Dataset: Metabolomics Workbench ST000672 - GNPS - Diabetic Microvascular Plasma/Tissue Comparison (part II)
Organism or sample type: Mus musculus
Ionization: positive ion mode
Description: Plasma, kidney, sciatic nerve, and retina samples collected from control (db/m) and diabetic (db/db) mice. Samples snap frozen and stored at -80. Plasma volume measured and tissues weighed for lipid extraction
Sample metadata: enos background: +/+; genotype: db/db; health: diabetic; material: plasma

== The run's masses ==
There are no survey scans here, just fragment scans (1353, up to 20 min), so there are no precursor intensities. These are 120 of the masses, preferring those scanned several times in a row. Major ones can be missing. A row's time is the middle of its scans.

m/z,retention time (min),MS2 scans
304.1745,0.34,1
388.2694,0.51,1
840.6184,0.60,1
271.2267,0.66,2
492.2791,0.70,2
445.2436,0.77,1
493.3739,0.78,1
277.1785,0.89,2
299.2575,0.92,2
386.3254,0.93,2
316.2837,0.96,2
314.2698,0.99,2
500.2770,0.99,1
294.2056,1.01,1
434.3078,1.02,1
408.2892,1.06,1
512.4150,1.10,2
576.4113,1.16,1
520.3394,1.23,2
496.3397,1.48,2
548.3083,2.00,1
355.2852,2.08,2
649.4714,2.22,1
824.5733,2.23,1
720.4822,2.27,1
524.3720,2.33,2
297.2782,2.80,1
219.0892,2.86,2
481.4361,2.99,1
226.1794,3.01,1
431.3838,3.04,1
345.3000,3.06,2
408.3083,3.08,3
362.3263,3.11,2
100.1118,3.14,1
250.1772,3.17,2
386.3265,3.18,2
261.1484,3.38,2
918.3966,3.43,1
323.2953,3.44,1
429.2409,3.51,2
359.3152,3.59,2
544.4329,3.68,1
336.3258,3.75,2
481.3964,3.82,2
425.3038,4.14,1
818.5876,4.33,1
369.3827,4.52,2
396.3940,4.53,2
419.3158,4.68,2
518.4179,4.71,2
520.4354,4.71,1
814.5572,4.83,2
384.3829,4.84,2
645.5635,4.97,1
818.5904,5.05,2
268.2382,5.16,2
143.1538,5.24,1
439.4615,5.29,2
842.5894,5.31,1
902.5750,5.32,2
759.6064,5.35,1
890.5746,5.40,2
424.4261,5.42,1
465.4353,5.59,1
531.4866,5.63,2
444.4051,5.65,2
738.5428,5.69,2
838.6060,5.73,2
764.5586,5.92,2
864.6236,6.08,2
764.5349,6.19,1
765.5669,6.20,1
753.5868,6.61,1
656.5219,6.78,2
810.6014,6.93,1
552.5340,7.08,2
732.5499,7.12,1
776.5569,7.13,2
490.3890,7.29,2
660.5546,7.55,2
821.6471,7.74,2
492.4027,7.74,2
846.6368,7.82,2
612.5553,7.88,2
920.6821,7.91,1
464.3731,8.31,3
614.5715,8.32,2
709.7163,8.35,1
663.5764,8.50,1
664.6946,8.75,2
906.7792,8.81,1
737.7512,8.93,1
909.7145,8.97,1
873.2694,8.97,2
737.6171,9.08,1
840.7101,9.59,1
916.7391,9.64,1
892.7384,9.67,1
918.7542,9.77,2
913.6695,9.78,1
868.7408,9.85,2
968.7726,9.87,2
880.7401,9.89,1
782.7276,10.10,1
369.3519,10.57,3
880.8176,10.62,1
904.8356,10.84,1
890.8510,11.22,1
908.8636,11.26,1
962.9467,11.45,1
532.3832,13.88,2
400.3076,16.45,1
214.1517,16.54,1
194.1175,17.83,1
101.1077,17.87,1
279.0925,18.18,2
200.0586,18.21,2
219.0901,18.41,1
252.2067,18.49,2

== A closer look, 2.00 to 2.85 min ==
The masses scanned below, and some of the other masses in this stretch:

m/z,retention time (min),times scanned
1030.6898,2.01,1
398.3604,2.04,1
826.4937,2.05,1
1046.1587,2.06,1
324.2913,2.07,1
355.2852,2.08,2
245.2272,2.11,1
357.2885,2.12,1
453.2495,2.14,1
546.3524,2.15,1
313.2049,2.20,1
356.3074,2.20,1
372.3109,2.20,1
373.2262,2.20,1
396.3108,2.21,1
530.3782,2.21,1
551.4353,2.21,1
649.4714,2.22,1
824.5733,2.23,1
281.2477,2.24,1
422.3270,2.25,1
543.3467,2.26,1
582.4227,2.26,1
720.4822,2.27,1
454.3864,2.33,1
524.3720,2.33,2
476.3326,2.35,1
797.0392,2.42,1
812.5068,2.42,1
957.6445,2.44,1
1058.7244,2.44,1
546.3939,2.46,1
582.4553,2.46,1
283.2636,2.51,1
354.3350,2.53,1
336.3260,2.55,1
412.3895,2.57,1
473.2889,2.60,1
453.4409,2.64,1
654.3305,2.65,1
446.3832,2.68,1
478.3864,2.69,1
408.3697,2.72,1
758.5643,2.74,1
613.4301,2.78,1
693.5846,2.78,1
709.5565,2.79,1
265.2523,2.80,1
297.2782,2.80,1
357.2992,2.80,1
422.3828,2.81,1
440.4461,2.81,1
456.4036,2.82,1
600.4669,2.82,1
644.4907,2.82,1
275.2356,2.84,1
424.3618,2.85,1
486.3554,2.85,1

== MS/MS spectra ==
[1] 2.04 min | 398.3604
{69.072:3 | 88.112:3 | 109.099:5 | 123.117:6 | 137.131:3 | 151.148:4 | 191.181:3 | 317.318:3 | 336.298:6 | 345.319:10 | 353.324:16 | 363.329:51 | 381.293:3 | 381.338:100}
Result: C24H48NO3+; most likely C24H44O3 as [M+NH4]+. No structure assigned. (p = 0.96).
Fragment ions:
  m/z 123.117 C9H15+
  m/z 151.148 C11H19+
  m/z 363.329 C24H43O2+ (loss of H2O + NH3)
  m/z 381.338 C24H45O3+ (loss of NH3)
Structure candidates for C24H44O3 [M+NH4]+, most likely first:
  O=C1CCCCCCCCCCCCCCCCCCC(=O)OCCCC1 (in silico) (0.07)
  something else (0.93)

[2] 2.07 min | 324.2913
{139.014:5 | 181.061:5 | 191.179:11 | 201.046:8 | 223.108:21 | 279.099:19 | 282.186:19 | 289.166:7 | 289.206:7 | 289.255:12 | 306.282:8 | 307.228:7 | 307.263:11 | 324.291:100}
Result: Ion formula probably C20H38NO2+.

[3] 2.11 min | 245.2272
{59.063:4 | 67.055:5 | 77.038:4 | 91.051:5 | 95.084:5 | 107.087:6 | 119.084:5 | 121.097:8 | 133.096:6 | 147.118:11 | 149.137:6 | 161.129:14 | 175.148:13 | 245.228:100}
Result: Ion formula probably C18H29+. A better scan would help confirm this.

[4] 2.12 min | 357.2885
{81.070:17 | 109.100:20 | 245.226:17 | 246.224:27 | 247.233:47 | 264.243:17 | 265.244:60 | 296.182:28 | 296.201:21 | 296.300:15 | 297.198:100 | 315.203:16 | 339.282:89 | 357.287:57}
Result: Low-mass fragments fit 81.070 C6H9+. No confident formula. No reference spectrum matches.

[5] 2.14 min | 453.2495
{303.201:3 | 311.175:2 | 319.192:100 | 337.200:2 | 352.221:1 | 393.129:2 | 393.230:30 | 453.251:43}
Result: Precursor loses C2H4O2 to 393.230. Tentative formulas, best first: C25H33N4O4+, score 0.31. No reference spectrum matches.

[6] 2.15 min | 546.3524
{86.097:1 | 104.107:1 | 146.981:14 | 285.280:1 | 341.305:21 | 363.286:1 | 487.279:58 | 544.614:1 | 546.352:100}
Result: Likely the lipid LPC 18:0 (C26H54NO7P, [M+Na]+). (p = 0.74).
Fragment ions:
  m/z 146.981 C2H5NaO4P+
  m/z 341.305 C21H41O3+
  m/z 487.279 C23H45NaO7P+ (loss of C3H9N)
  m/z 546.352 C26H54NNaO7P+ precursor

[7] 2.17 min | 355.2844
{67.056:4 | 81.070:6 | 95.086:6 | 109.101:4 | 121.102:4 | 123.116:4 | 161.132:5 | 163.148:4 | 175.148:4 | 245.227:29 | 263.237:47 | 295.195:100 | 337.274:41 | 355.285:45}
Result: Composition C21H39O4+; not identified further. (p = 1.00).
Fragment ions:
  m/z 81.070 C6H9+
  m/z 95.086 C7H11+
  m/z 121.102 C9H13+
  m/z 161.132 C12H17+
  m/z 175.148 C13H19+
  m/z 245.227 C18H29+
  m/z 263.237 C18H31O+ (loss of C3H8O3)
  m/z 337.274 C21H37O3+ (loss of H2O)
  m/z 355.285 C21H39O4+ precursor

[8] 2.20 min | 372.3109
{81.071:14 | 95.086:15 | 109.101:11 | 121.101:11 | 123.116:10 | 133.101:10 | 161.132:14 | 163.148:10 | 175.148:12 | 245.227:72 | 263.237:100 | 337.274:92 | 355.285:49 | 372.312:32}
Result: [M+NH4]+ of C21H38O4. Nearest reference: MG 18:2; the fit is partial. Compound class: monoacylglycerol.
Fragment ions:
  m/z 81.071 C6H9+
  m/z 95.086 C7H11+
  m/z 109.101 C8H13+
  m/z 121.101 C9H13+
  m/z 123.116 C9H15+
  m/z 133.101 C10H13+
  m/z 161.132 C12H17+
  m/z 163.148 C12H19+
  m/z 175.148 C13H19+
  m/z 245.227 C18H29+
  m/z 263.237 C18H31O+
  m/z 337.274 C21H37O3+ (loss of H2O + NH3)
  m/z 372.312 C21H42NO4+ precursor

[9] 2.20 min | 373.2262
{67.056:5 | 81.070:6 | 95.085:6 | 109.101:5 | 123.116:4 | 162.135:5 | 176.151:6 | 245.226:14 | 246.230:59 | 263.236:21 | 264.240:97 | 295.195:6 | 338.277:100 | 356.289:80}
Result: Low-mass fragments fit 109.101 C8H13+, 95.085 C7H11+, 81.070 C6H9+. No confident formula. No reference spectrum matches.

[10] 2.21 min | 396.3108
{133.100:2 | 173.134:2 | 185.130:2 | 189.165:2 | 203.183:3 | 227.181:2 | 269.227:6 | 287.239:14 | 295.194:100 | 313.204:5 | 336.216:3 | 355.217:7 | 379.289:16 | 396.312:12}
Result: Composition C23H42NO4+; not identified further. Some main peaks are unassigned, so the spectrum may be mixed.

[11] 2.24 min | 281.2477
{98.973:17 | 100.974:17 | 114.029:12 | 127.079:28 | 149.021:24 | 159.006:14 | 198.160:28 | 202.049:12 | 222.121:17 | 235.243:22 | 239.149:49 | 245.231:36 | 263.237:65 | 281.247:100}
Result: Precursor loses H2O to 263.237, CH2O2 to 235.243. No confident formula. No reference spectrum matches.

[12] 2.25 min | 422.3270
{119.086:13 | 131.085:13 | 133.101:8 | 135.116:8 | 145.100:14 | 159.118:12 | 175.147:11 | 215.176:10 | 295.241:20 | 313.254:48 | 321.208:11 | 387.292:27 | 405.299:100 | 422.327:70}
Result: Composition C25H44NO4+; not identified further. (p = 1.00). Class: Glycerolipids.
Fragment ions:
  m/z 119.086 C9H11+
  m/z 131.085 C10H11+
  m/z 133.101 C10H13+
  m/z 135.116 C10H15+
  m/z 159.118 C12H15+
  m/z 295.241 C22H31+
  m/z 313.254 C22H33O+
  m/z 321.208 C19H29O4+
  m/z 387.292 C25H39O3+ (loss of H2O + NH3)
  m/z 405.299 C25H41O4+ (loss of NH3)
  m/z 422.327 C25H44NO4+ precursor

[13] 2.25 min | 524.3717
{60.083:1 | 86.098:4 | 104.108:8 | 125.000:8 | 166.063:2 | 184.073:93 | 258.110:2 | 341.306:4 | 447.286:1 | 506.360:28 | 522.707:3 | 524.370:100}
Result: Level 3: LPC 18:0 | C26H54NO7P | [M+H]+.
Fragment ions:
  m/z 104.108 C5H14NO+
  m/z 125.000 C2H6O4P+
  m/z 184.073 C5H15NO4P+
  m/z 341.306 C21H41O3+
  m/z 506.360 C26H53NO6P+ (loss of H2O)
  m/z 524.370 C26H55NO7P+ precursor

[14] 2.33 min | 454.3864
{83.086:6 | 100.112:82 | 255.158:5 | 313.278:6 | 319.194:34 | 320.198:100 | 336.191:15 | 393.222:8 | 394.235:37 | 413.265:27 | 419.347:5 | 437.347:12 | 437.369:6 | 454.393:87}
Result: Low-mass fragments fit 100.112 C6H14N+, 83.086 C6H11+. No confident formula. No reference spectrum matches.

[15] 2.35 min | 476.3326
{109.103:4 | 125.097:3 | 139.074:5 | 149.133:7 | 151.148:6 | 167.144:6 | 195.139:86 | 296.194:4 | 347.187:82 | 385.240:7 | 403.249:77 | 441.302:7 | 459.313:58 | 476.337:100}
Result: C28H46NO5+; most likely C28H42O5 as [M+NH4]+. No structure assigned. (p = 0.82).
Fragment ions:
  m/z 149.133 C11H17+
  m/z 151.148 C11H19+
  m/z 167.144 C11H19O+
  m/z 195.139 C12H19O2+
  m/z 347.187 C20H27O5+
  m/z 403.249 C24H35O5+ (loss of C4H11N)
  m/z 441.302 C28H41O4+ (loss of H2O + NH3)
  m/z 459.313 C28H43O5+ (loss of NH3)
  m/z 476.337 C28H46NO5+ precursor

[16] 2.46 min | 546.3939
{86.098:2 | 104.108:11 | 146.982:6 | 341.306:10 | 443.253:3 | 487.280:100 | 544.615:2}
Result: Ion formula probably C27H58NNaO6P+.

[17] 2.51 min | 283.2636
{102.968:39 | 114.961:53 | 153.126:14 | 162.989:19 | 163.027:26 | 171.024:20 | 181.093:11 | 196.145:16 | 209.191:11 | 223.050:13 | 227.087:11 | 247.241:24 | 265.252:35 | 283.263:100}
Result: Ion formula probably C18H35O2+.

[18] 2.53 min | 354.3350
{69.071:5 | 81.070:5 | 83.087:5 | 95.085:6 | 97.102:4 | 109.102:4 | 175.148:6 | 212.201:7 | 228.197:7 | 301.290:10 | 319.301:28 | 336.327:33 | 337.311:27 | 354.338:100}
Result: Composition C22H44NO2+; not identified further. (p = 1.00).
Fragment ions:
  m/z 81.070 C6H9+
  m/z 83.087 C6H11+
  m/z 95.085 C7H11+
  m/z 97.102 C7H13+
  m/z 109.102 C8H13+
  m/z 175.148 C13H19+
  m/z 212.201 C13H26NO+
  m/z 228.197 C13H26NO2+
  m/z 301.290 C22H37+ (loss of 2 H2O + NH3)
  m/z 319.301 C22H39O+ (loss of H2O + NH3)
  m/z 336.327 C22H42NO+ (loss of H2O)
  m/z 337.311 C22H41O2+ (loss of NH3)
  m/z 354.338 C22H44NO2+ precursor

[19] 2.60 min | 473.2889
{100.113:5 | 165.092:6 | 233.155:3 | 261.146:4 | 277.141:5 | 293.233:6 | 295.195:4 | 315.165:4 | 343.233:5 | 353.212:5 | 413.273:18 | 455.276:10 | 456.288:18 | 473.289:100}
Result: Low-mass fragments fit 165.092 C10H13O2+, 100.113 C6H14N+. No confident formula. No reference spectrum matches.

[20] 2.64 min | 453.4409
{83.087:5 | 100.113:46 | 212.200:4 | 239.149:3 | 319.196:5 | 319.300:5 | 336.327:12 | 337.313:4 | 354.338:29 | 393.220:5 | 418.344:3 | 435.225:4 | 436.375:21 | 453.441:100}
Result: Low-mass fragments fit 100.113 C6H14N+, 83.087 C6H11+. No confident formula. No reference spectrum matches.

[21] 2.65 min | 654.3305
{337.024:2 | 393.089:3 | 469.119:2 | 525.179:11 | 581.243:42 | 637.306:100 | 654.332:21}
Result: Ion formula probably C33H54NO8P2+. (p = 0.51).
Fragment ions:
  m/z 525.179 C25H35O8P2+
  m/z 581.243 C29H43O8P2+ (loss of C4H11N)
  m/z 637.306 C33H51O8P2+ (loss of NH3)
  m/z 654.332 C33H54NO8P2+ precursor
Structure candidates for C33H50O8P2 [M+NH4]+, most likely first:
  CC(C)(C)c1ccc(OP2(=O)OCC3(CO2)COP(=O)(Oc2ccc(C(C)(C)C)cc2C(C)(C)C)OC3)c(C(C)(C)C)c1 (0.38)
  something else (0.62)

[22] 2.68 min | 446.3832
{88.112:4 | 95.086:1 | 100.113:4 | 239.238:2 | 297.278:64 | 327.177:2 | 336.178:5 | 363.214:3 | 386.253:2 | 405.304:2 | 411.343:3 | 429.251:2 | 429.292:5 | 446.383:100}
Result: Low-mass fragments fit 100.113 C6H14N+, 88.112 C5H14N+. Tentative formulas, best first: C25H52NO5+, score 0.65. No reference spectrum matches.

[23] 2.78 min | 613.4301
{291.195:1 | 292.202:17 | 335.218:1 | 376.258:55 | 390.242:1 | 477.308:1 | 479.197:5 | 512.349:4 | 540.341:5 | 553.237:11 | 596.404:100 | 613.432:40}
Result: Ion formula probably C32H62NaO9+. This ion alone may not settle the call.

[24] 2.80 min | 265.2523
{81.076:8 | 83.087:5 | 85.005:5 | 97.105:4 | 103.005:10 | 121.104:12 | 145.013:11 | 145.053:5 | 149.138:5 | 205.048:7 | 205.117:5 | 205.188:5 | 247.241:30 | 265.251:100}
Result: No confident formula. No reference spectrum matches.

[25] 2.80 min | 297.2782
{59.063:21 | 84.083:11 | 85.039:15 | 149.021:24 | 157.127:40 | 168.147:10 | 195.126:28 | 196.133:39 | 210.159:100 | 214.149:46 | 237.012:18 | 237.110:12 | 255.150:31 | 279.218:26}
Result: Ion formula probably C19H37O2+. A better scan would help confirm this.

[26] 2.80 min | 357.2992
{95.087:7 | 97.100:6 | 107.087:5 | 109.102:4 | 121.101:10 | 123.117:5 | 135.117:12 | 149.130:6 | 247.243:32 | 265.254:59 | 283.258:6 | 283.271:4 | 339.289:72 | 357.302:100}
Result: C21H40O4, seen as [M+H]+: MG 18:1. The chain is known only by its carbons and double bonds. Compound class: monoacylglycerol.
Fragment ions:
  m/z 95.087 C7H11+
  m/z 97.100 C7H13+
  m/z 109.102 C8H13+
  m/z 121.101 C9H13+
  m/z 123.117 C9H15+
  m/z 135.117 C10H15+
  m/z 247.243 C18H31+
  m/z 265.254 C18H33O+ (loss of C3H8O3)
  m/z 339.289 C21H39O3+ (loss of H2O)
  m/z 357.302 C21H41O4+ precursor

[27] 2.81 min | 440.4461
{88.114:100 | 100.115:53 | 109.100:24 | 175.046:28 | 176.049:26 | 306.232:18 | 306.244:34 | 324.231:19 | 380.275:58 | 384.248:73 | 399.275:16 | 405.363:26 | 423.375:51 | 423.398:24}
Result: Ion formula probably C28H58NO2+.

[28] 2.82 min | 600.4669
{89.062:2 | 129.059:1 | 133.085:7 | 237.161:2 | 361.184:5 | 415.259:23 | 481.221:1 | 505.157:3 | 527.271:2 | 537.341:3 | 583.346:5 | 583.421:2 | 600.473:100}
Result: Composition C30H66NO10+; not identified further.

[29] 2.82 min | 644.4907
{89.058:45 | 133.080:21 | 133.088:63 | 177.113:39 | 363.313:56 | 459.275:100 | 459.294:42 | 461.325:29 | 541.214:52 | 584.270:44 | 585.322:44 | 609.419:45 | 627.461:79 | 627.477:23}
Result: Ion formula probably C32H70NO11+. A better scan would help confirm this.

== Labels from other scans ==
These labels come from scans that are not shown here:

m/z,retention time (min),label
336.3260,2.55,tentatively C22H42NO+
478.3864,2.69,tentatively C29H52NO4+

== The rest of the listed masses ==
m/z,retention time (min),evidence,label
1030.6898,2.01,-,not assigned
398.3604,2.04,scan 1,probably C24H44O3 [M+NH4]+
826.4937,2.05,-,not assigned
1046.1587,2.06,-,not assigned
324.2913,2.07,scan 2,tentatively C20H38NO2+
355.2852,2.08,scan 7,C21H39O4+
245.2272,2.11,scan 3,tentatively C18H29+
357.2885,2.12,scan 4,not assigned
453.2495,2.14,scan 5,not assigned
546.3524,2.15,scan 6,"likely LPC 18:0, C26H54NO7P [M+Na]+"
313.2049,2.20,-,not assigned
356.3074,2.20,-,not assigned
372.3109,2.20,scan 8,"tentatively MG 18:2 or an isomer, C21H38O4 [M+NH4]+"
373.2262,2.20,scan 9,not assigned
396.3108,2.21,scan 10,probably C23H42NO4+ (the spectrum may be mixed)
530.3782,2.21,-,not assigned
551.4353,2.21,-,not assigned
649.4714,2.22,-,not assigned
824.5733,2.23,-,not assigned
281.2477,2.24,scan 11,not assigned
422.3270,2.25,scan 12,C25H44NO4+
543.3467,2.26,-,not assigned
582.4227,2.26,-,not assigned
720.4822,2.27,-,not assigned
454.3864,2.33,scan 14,not assigned
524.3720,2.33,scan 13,"LPC 18:0, C26H54NO7P [M+H]+"
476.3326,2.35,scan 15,probably C28H42O5 [M+NH4]+
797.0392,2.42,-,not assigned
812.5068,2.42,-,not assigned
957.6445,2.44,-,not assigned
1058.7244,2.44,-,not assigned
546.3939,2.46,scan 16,tentatively C27H58NNaO6P+
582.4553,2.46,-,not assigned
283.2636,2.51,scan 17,tentatively C18H35O2+
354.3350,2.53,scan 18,C22H44NO2+
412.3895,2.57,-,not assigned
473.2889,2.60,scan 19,not assigned
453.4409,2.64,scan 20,not assigned
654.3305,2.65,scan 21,tentatively C33H54NO8P2+
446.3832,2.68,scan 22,not assigned
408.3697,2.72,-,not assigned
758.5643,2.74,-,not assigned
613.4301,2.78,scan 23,tentatively C32H62NaO9+
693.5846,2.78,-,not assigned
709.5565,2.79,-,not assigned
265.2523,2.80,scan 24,not assigned
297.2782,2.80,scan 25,tentatively C19H37O2+
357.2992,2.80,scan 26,"putatively MG 18:1, C21H40O4 [M+H]+"
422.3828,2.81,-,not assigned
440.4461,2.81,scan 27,tentatively C28H58NO2+
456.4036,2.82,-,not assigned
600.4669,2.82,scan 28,probably C30H66NO10+
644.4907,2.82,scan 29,tentatively C32H70NO11+
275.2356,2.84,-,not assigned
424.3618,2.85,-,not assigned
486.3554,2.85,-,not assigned